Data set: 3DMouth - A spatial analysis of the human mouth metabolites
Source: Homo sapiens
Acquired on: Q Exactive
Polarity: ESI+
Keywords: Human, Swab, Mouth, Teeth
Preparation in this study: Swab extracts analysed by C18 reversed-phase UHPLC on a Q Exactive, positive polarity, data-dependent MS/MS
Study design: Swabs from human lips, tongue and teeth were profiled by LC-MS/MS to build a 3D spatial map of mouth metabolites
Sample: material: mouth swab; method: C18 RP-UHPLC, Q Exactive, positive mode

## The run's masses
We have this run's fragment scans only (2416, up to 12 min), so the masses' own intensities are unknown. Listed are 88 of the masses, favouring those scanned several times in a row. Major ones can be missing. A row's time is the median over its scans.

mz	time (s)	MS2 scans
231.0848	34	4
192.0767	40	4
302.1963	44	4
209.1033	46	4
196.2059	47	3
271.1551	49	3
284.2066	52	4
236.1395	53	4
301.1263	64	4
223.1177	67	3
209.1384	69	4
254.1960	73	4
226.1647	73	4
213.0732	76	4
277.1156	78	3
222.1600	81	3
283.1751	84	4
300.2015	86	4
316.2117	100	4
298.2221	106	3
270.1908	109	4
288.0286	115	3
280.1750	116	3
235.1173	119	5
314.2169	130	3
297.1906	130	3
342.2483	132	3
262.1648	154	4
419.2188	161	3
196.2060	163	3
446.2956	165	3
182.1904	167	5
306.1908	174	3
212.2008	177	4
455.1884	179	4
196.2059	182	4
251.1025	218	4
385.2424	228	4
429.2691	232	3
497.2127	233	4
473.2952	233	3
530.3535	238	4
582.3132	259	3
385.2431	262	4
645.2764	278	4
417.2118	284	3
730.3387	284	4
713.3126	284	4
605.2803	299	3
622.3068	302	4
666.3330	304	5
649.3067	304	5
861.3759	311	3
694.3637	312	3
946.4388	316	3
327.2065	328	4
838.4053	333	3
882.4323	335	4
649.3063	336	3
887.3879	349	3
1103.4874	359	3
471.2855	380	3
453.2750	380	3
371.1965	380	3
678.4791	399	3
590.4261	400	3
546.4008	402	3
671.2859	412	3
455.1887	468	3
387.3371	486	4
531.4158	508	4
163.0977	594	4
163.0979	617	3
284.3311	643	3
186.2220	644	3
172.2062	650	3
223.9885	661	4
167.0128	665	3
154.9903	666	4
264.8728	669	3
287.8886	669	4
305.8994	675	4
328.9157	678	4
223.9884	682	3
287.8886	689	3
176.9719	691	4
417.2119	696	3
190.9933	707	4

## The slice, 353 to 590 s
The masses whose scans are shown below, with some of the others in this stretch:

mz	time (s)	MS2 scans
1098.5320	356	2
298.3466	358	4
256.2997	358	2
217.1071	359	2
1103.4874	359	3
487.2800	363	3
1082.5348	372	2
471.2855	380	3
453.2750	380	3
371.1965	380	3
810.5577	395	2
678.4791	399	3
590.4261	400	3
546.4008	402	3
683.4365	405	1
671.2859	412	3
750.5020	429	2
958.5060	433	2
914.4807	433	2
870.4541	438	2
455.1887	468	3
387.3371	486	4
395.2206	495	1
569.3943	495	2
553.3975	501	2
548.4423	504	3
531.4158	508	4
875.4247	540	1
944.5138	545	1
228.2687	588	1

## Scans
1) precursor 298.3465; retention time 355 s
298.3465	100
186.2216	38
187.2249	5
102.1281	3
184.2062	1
Ion formula C20H44N+; adduct and structure open. Likely class: Organonitrogen compounds.
Peak assignments: 298.3465 precursor; 186.2216 C12H28N+; 102.1281 C6H16N+

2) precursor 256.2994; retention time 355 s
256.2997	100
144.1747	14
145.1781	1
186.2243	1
Ion formula C17H38N+; adduct and structure open.
Peak assignments: 256.2997 precursor; 144.1747 C9H22N+

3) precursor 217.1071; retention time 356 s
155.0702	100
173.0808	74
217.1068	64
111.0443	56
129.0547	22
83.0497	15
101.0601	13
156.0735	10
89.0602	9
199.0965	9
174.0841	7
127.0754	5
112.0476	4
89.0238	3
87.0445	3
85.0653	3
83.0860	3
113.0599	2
Ion formula C10H17O5+; adduct and structure open.
Peak assignments: 217.1068 precursor; 199.0965 C10H15O4+ loss of H2O; 129.0547 C6H9O3+ loss of C4H8O2; 127.0754 C7H11O2+ loss of C3H6O3; 111.0443 C6H7O2+; 101.0601 C5H9O2+; 89.0602 C4H9O2+; 83.0497 C5H7O+

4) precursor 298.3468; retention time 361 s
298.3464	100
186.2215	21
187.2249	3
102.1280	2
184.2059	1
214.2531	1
Ion formula C20H44N+; adduct and structure open. Likely class: Organonitrogen compounds.
Peak assignments: 298.3464 precursor; 186.2215 C12H28N+; 102.1280 C6H16N+

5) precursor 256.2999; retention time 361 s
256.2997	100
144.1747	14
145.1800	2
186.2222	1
Ion formula C17H38N+; adduct and structure open. Likely class: Organonitrogen compounds.
Peak assignments: 256.2997 precursor; 186.2222 C12H28N+ loss of C5H10; 144.1747 C9H22N+

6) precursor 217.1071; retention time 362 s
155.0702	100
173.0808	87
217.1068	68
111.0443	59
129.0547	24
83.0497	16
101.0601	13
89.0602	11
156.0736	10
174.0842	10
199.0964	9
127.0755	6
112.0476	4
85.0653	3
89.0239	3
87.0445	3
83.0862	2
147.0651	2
Ion formula C10H17O5+; adduct and structure open.
Peak assignments: 217.1068 precursor; 199.0964 C10H15O4+ loss of H2O; 129.0547 C6H9O3+ loss of C4H8O2; 127.0755 C7H11O2+ loss of C3H6O3; 111.0443 C6H7O2+; 101.0601 C5H9O2+; 89.0602 C4H9O2+; 83.0497 C5H7O+

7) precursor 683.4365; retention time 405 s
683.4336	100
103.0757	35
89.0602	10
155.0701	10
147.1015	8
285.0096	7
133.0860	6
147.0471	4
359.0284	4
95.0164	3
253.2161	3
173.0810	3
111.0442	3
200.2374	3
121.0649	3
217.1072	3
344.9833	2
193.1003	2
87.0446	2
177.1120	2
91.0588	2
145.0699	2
C35H64NaO11+; most likely C35H64O11 as [M+Na]+. No structure assigned. Another ion of the same compound would help confirm this.
Peak assignments: 683.4336 precursor; 217.1072 C10H17O5+; 177.1120 C8H17O4+; 147.1015 C7H15O3+; 121.0649 C8H9O+; 111.0442 C6H7O2+; 103.0757 C5H11O2+; 89.0602 C4H9O2+; 87.0446 C4H7O2+

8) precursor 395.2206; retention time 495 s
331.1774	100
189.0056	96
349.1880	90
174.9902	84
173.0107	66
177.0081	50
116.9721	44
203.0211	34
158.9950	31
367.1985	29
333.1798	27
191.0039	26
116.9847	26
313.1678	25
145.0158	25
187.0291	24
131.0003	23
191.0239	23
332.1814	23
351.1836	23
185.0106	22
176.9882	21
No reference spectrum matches. No formula scored well.

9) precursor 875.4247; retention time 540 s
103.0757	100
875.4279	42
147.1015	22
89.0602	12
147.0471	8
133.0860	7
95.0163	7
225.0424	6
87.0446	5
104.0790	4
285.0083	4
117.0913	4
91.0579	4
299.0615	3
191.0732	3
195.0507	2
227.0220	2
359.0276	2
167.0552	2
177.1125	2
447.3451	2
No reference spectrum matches. No formula scored well. Low-mass fragments fit 89.0602 C4H9O2+, 87.0446 C4H7O2+.

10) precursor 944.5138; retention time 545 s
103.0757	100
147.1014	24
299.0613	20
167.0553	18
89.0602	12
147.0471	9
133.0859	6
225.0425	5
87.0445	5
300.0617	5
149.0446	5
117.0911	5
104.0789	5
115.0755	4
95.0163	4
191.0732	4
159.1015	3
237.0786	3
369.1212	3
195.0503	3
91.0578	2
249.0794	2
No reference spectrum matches. No formula scored well. Low-mass fragments fit 89.0602 C4H9O2+, 87.0445 C4H7O2+.

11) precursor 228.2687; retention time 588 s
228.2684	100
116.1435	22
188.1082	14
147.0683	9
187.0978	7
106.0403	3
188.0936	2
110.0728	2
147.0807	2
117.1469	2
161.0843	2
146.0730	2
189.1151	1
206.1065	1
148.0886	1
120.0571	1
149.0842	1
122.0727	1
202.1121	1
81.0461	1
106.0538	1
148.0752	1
Ion formula C15H34N+; adduct and structure open.

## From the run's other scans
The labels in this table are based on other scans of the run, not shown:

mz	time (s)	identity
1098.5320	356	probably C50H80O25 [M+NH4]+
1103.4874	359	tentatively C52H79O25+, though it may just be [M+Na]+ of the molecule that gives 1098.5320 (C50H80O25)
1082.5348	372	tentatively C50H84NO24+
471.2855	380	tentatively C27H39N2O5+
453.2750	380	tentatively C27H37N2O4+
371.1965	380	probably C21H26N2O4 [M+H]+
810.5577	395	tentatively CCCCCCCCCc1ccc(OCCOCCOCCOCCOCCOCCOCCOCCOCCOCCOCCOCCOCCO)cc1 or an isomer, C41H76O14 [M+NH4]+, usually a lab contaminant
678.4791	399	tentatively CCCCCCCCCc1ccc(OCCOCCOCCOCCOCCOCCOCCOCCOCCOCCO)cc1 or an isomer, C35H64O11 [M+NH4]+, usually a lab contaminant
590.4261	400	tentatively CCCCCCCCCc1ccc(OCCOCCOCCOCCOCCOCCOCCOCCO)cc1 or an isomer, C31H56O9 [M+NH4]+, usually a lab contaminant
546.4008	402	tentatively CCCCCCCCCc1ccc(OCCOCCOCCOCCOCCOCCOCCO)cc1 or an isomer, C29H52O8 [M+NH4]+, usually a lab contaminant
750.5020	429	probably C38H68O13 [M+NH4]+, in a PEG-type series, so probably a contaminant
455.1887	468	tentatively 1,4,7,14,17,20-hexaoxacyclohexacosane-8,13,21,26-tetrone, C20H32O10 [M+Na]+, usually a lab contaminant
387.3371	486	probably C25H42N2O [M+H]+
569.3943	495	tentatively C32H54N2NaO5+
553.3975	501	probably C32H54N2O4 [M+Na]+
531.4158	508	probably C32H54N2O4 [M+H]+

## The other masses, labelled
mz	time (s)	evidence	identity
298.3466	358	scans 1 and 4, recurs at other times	C20H44N+ (perhaps background, or a peak's tail)
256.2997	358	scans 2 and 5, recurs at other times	C17H38N+ (perhaps background, or a peak's tail)
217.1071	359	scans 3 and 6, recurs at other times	C10H17O5+ (perhaps background, or a peak's tail)
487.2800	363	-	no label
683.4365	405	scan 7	probably C35H64O11 [M+Na]+
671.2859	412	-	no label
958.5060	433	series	likely an ethoxylated polymer, in a series with steps of C2H4O
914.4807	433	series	likely an ethoxylated polymer, in a series with steps of C2H4O
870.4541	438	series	likely an ethoxylated polymer, in a series with steps of C2H4O
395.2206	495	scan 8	no label
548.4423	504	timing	probably [M+NH4]+ of the molecule that gives 531.4158 (C32H54N2O4)
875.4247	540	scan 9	no label
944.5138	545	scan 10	no label
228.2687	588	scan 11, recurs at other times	probably C15H34N+ (perhaps background, or a peak's tail)

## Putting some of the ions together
- At 508 s, 2 masses probably come from one molecule, C32H54N2O4: 531.4158 [M+H]+ and 548.4423 [M+NH4]+.